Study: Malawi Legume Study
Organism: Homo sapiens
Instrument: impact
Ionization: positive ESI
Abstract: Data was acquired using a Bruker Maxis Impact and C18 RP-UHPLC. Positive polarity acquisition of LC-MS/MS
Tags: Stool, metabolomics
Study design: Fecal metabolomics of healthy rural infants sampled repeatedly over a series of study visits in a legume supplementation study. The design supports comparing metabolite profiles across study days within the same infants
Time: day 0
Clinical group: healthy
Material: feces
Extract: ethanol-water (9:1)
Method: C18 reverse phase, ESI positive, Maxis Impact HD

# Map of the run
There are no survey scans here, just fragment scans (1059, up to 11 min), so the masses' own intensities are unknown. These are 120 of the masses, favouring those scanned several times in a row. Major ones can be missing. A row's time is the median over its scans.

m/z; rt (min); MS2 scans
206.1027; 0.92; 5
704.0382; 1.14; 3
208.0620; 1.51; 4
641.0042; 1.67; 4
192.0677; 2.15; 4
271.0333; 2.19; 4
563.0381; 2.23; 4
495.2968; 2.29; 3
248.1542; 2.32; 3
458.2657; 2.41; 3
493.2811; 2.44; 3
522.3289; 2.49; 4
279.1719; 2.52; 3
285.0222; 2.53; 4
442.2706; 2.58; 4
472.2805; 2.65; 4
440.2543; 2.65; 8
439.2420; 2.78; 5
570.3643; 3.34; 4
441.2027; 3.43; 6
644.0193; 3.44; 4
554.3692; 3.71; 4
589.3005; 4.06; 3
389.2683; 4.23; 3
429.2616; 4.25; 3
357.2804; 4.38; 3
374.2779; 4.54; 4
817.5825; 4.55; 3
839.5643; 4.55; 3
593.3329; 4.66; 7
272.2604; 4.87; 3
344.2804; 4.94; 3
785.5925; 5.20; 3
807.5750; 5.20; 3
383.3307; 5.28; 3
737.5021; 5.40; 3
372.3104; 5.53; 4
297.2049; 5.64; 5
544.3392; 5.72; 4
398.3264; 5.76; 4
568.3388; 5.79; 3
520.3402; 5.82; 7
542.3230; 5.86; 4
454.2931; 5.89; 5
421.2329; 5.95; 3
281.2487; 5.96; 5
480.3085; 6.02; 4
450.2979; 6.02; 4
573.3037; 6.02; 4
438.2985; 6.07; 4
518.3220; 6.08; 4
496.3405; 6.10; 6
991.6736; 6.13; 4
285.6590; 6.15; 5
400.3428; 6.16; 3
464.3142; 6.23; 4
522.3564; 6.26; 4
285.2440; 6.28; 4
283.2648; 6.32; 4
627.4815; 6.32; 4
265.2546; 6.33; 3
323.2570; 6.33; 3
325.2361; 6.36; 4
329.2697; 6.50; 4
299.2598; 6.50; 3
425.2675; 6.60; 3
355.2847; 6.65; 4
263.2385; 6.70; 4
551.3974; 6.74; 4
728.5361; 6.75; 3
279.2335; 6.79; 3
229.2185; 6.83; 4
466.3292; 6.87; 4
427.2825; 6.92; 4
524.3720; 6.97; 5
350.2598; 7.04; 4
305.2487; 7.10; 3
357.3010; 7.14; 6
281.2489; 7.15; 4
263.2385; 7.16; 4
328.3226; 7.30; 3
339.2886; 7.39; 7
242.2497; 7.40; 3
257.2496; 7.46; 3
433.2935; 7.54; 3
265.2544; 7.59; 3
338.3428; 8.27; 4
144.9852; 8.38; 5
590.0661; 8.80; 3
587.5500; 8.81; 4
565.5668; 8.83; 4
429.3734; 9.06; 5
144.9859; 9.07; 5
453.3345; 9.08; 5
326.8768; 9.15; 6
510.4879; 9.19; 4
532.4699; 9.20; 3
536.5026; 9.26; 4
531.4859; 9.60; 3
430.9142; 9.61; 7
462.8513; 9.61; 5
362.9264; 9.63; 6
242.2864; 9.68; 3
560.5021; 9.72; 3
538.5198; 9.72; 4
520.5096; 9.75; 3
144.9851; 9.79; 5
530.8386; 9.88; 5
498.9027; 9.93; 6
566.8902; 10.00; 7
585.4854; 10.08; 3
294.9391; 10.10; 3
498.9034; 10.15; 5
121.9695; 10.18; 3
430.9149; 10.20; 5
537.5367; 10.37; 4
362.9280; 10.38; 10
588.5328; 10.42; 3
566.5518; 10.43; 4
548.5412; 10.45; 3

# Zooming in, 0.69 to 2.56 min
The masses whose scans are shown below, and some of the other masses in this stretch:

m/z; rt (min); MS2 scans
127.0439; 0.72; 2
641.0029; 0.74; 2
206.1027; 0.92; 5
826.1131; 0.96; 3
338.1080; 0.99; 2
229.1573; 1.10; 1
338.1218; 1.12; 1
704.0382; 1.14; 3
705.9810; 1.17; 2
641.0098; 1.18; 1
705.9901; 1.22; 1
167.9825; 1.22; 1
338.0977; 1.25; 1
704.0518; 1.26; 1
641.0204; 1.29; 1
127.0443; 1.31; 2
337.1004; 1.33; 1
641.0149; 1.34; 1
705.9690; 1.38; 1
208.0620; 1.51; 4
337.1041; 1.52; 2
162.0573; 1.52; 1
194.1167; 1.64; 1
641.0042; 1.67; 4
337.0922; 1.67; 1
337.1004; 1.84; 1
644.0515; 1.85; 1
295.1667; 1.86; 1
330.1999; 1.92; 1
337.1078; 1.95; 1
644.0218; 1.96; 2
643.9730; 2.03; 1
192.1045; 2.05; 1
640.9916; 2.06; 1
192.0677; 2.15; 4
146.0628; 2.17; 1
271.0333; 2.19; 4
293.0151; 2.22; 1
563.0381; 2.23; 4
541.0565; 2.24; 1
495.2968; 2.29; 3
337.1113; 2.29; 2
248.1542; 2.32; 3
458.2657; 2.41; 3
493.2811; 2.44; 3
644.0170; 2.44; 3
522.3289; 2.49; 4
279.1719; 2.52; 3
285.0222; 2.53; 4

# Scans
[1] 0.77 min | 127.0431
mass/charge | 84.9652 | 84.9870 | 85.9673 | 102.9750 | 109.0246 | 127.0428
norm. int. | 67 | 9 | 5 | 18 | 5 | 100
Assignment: Reads as inorganic or metal-containing ion. Confidence 0.80.

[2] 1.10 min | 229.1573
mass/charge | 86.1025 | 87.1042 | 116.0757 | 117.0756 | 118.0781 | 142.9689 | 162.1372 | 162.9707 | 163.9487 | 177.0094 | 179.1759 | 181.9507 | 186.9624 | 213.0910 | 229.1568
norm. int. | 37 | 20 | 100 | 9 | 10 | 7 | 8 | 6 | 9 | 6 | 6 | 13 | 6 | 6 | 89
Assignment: Best ion formula, uncertain: C11H21N2O3+. This scan alone may not settle the call. Some main peaks are unassigned, so the spectrum may be mixed.

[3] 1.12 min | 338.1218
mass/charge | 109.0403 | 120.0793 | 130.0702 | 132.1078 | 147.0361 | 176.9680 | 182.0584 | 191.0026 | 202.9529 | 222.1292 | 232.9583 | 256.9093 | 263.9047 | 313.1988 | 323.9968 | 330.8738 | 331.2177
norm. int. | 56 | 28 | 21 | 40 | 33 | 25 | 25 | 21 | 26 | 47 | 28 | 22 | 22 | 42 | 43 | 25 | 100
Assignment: Best ion formula, uncertain: C16H20NO7+. This scan alone may not settle the call.

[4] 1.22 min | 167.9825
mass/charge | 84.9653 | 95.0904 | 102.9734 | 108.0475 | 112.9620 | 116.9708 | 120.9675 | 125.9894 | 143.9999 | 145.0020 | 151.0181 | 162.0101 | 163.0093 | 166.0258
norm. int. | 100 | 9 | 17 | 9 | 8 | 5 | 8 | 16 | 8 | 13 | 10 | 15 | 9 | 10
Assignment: Reads as inorganic or metal-containing ion. This scan alone may not settle the call. Confidence 0.71.

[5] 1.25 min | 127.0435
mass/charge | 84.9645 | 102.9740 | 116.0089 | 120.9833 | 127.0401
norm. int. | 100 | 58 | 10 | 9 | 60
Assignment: Reads as inorganic or metal-containing ion. Confidence 0.80.

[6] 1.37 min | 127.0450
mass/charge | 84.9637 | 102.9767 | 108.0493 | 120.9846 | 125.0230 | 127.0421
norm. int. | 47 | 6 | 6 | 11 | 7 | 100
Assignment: Reads as inorganic or metal-containing ion. This scan alone may not settle the call. Confidence 0.73.

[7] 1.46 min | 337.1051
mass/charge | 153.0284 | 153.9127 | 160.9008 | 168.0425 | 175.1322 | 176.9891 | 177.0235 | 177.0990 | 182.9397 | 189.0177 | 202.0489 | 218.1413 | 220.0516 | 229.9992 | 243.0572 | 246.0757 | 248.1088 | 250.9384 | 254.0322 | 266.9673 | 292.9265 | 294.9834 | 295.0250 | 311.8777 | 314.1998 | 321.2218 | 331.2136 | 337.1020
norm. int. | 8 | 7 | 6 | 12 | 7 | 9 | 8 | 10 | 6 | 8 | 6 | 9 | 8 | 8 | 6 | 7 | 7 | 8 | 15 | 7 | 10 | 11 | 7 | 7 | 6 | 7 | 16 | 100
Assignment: Best ion formula, uncertain: C18H18NaO5+. Another ion of the same compound would help confirm this.

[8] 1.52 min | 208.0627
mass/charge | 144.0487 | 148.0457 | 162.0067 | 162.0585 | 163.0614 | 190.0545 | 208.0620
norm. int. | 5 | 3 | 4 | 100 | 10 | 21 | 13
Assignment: Best ion formula, uncertain: C10H10NO4+. This scan alone may not settle the call.

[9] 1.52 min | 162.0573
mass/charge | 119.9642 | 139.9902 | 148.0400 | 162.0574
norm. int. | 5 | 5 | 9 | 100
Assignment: Best ion formula, uncertain: C6H12NO2S+. This scan alone may not settle the call.

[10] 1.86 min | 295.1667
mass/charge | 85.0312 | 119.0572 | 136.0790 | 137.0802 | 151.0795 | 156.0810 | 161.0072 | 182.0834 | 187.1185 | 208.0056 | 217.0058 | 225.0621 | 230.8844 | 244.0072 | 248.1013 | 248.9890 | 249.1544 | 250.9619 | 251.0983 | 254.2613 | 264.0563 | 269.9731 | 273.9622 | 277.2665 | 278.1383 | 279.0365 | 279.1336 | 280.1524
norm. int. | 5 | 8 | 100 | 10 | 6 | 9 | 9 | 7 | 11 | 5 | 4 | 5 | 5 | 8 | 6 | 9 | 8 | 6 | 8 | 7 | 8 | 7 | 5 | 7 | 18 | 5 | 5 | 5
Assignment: Best ion formula, uncertain: C15H23N2O4+. Some main peaks are unassigned, so the spectrum may be mixed.

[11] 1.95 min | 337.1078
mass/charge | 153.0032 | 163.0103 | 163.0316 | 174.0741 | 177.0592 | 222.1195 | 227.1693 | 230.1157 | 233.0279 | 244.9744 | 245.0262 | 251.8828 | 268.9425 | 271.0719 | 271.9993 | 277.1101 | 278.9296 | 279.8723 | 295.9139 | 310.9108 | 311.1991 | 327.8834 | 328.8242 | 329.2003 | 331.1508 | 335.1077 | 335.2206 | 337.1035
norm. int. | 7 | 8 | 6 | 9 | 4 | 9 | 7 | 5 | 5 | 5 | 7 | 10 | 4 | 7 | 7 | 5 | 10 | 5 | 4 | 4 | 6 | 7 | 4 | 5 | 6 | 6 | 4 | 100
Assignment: Best ion formula, uncertain: C18H18NaO5+. Another ion of the same compound would help confirm this.

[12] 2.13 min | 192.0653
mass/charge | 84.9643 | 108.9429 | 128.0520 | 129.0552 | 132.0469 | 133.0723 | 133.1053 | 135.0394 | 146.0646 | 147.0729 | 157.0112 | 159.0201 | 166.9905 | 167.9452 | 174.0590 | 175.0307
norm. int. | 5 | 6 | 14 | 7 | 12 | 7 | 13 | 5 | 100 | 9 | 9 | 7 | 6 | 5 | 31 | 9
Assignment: Composition C10H10NO3+; not identified further. This scan alone may not settle the call. Some main peaks are unassigned, so the spectrum may be mixed.

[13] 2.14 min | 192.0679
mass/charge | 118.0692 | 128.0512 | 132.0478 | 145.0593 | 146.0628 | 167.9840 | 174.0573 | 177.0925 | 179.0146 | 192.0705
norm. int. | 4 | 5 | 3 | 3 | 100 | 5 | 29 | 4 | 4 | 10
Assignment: Best ion formula, uncertain: C10H10NO3+. This scan alone may not settle the call.

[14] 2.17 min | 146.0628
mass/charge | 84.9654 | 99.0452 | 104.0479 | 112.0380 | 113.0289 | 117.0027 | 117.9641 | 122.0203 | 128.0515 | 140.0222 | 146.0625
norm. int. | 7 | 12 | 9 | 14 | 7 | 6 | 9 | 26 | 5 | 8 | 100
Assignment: Best ion formula, uncertain: C6H12NOS+. This scan alone may not settle the call.

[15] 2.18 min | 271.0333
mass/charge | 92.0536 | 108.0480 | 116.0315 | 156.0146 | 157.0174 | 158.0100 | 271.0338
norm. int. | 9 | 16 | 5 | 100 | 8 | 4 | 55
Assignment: [M+H]+, C9H10N4O2S2, Cc1nnc(NS(=O)(=O)c2ccc(N)cc2)s1, sulfamethizole [level 2] Regioisomers cannot be ruled out by MS2. (Benzene and substituted derivatives).
Peaks: m/z 271.0338 C9H11N4O2S2+ (precursor); m/z 158.0100 C6H8NS2+

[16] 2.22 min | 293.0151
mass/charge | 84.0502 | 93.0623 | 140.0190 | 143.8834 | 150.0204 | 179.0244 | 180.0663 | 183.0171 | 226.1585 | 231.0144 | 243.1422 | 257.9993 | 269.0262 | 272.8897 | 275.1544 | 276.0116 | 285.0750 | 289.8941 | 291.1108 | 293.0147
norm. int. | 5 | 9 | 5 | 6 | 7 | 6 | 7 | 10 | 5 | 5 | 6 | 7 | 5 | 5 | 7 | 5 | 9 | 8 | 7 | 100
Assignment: Appears at about the same time as scan 15, and together they fit one molecule, C9H10N4O2S2, as [M+H]+ there and [M+Na]+ here. That would make the ion C9H10N4NaO2S2+.

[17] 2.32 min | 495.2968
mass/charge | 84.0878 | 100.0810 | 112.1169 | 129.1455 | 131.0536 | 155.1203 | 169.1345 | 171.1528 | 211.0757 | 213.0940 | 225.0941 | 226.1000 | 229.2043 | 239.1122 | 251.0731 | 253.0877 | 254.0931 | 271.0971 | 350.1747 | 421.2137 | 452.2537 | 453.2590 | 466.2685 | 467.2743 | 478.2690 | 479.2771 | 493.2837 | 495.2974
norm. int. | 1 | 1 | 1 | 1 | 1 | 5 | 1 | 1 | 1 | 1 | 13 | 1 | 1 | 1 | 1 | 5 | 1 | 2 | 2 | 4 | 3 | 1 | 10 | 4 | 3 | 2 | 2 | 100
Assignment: C28H39N4O4+; most likely C28H38N4O4 as [M+H]+. No structure assigned. Confidence 0.96.
Structure candidates for C28H38N4O4 [M+H]+, most likely first: O=C1CC2NCCCNCCCCN(CCCN1)C(=O)CCc1ccc(O)c(c1)Oc1ccc2cc1 (in silico), p=8%; O=C1CC2NCCCNCCCCN(CCCN1)C(=O)C(Cc1ccc(O)cc1)c1cc2ccc1O (in silico), p=3%; other, p=89%
Peaks: m/z 495.2974 C28H39N4O4+ (precursor); m/z 478.2690 C28H36N3O4+; m/z 466.2685 C27H36N3O4+; m/z 452.2537 C26H34N3O4+; m/z 421.2137 C25H29N2O4+; m/z 350.1747 C22H24NO3+; m/z 253.0877 C16H13O3+; m/z 239.1122 C10H15N4O3+; m/z 211.0757 C14H11O2+; m/z 169.1345 C9H17N2O+

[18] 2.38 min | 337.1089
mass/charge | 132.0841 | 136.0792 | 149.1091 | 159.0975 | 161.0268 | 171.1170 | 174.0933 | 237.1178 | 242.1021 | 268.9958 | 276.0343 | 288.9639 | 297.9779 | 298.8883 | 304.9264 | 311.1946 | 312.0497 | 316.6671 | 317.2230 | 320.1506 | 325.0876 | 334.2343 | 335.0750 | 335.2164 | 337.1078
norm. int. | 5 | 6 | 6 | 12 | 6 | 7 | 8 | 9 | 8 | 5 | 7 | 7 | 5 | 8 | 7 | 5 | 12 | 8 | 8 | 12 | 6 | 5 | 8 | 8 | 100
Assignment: Best ion formula, uncertain: C18H18NaO5+. Another ion of the same compound would help confirm this.

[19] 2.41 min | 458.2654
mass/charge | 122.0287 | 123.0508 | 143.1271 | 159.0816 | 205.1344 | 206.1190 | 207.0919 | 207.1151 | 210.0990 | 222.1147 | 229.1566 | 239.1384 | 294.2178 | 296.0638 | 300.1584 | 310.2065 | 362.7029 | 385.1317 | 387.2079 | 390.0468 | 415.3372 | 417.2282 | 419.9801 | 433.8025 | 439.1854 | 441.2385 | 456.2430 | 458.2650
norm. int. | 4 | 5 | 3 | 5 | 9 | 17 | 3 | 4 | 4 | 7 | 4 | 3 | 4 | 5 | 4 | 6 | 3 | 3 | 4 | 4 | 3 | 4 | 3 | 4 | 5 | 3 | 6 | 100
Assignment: C25H36N3O5+; most likely C25H35N3O5 as [M+H]+. No structure assigned. Confidence 0.91. Class: Phenols. This scan alone may not settle the call.
Structure candidates for C25H35N3O5 [M+H]+, most likely first: O=C(CCc1ccc(O)c(O)c1)NCCCCNCCCNC(=O)CCc1cccc(O)c1 (in silico), p=14%; O=C(CCc1ccc(O)c(O)c1)NCCCCNCCCNC(=O)CCc1ccc(O)cc1 (in silico), p=3%; other, p=83%
Peaks: m/z 458.2650 C25H36N3O5+ (precursor); m/z 441.2385 C25H33N2O5+; m/z 387.2079 C25H27N2O2+; m/z 294.2178 C16H28N3O2+; m/z 239.1384 C12H19N2O3+; m/z 207.1151 C16H15+; m/z 207.0919 C14H11N2+; m/z 206.1190 C12H16NO2+; m/z 205.1344 C12H17N2O+; m/z 159.0816 C11H11O+

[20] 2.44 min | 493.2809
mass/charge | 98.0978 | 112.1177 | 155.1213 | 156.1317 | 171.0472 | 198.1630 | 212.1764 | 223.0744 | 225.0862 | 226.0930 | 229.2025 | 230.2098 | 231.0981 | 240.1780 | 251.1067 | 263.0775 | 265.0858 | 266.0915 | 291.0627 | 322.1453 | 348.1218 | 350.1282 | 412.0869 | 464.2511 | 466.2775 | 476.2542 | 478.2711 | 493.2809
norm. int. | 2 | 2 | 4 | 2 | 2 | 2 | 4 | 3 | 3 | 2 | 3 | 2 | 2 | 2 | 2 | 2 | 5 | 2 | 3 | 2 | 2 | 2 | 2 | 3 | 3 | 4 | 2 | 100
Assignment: Composition C28H37N4O4+; not identified further. This scan alone may not settle the call. Confidence 0.96.
Peaks: m/z 493.2809 C28H37N4O4+ (precursor); m/z 476.2542 C28H34N3O4+; m/z 464.2511 C27H34N3O4+; m/z 348.1218 C21H18NO4+; m/z 322.1453 C20H20NO3+; m/z 291.0627 C18H11O4+; m/z 265.0858 C17H13O3+; m/z 263.0775 C11H11N4O4+; m/z 251.1067 C17H15O2+; m/z 229.2025 C11H25N4O+; m/z 225.0862 C10H13N2O4+; m/z 223.0744 C15H11O2+; m/z 212.1764 C11H22N3O+; m/z 98.0978 C6H12N+

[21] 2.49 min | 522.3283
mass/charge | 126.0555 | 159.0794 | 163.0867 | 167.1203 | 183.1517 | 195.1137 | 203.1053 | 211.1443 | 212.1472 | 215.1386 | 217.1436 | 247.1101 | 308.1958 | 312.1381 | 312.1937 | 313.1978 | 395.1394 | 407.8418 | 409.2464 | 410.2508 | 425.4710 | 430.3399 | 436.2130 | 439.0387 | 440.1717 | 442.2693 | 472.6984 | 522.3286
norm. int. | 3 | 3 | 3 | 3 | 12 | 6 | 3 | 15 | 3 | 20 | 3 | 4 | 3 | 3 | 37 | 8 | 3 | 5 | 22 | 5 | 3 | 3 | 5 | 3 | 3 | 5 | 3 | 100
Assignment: C26H44N5O6+; most likely C26H43N5O6 as [M+H]+. No structure assigned. Confidence 0.92. Class: Polypeptides. This scan alone may not settle the call.
Structure candidates for C26H43N5O6 [M+H]+, most likely first: CCC(C)C(N)C(=O)N1CCCC1C(=O)N1CCCC1C(=O)N1CCCC1C(=O)NC(C(=O)O)C(C)C (in silico), p=8%; CC(C)CC(N)C(=O)N1CCCC1C(=O)N1CCCC1C(=O)N1CCCC1C(=O)NC(C(=O)O)C(C)C (in silico), p=7%; other, p=85%
Peaks: m/z 522.3286 C26H44N5O6+ (precursor); m/z 215.1386 C10H19N2O3+; m/z 211.1443 C11H19N2O2+; m/z 195.1137 C10H15N2O2+; m/z 163.0867 C9H11N2O+; m/z 126.0555 C6H8NO2+

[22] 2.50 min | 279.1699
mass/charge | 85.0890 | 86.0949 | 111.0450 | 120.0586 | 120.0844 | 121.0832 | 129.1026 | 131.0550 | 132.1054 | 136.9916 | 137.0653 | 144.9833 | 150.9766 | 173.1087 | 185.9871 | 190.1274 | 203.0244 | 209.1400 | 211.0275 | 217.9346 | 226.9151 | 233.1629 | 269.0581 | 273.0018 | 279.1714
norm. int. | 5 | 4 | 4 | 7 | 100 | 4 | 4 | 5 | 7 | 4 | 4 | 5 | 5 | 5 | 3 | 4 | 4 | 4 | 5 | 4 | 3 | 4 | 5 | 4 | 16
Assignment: Composition C15H23N2O3+; not identified further. This scan alone may not settle the call. Some main peaks are unassigned, so the spectrum may be mixed.

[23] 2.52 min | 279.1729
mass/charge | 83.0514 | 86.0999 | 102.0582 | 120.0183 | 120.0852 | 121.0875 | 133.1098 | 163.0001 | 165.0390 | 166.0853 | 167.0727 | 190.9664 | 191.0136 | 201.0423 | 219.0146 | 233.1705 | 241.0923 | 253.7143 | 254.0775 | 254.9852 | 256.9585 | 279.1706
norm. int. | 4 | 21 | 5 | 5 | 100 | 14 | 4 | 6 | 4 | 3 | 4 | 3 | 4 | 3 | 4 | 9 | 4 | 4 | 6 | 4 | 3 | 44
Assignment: Composition C15H23N2O3+; not identified further. This scan alone may not settle the call. Some main peaks are unassigned, so the spectrum may be mixed.

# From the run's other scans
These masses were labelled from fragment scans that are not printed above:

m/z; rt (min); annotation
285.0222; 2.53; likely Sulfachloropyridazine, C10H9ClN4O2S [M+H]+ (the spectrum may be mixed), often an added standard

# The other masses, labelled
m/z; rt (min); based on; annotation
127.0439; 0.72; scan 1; probably an inorganic or metal-containing ion
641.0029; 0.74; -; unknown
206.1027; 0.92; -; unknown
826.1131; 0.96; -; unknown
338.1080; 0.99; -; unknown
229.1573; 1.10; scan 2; tentatively C11H21N2O3+ (the spectrum may be mixed)
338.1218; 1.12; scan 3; tentatively C16H20NO7+
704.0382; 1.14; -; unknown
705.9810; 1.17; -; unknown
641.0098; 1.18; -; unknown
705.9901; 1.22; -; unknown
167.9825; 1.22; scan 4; probably an inorganic or metal-containing ion
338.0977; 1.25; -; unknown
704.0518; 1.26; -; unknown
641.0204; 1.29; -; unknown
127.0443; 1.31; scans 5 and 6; probably an inorganic or metal-containing ion
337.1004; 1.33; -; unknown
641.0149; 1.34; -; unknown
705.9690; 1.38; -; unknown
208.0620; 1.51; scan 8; tentatively C10H10NO4+
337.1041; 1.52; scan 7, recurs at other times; tentatively C18H18NaO5+ (perhaps background, or a peak's tail)
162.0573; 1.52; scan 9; tentatively C6H12NO2S+
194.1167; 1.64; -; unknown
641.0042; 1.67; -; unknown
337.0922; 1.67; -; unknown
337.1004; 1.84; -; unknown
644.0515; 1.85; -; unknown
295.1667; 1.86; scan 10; tentatively C15H23N2O4+ (the spectrum may be mixed)
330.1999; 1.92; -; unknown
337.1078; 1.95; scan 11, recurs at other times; tentatively C18H18NaO5+ (perhaps background, or a peak's tail)
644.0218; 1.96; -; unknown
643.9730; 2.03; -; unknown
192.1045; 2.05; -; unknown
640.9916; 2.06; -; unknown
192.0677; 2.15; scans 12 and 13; probably C10H10NO3+ (the spectrum may be mixed)
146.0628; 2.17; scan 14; tentatively C6H12NOS+
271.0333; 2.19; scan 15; putatively sulfamethizole, C9H10N4O2S2 [M+H]+, often an added standard
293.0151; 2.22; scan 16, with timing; probably [M+Na]+ of the molecule that gives 271.0333 (putatively sulfamethizole), often an added standard
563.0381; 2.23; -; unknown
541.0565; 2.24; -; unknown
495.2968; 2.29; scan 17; probably C28H38N4O4 [M+H]+
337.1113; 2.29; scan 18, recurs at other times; tentatively C18H18NaO5+ (perhaps background, or a peak's tail)
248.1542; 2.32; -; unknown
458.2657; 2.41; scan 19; probably C25H35N3O5 [M+H]+
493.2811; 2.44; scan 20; probably C28H37N4O4+
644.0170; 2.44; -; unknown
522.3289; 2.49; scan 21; probably C26H43N5O6 [M+H]+
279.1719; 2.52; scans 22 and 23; probably C15H23N2O3+ (the spectrum may be mixed)

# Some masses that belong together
- At 2.19 min, 2 masses probably come from one molecule, putatively sulfamethizole (C9H10N4O2S2), often an added standard: 271.0333 [M+H]+ and 293.0151 [M+Na]+.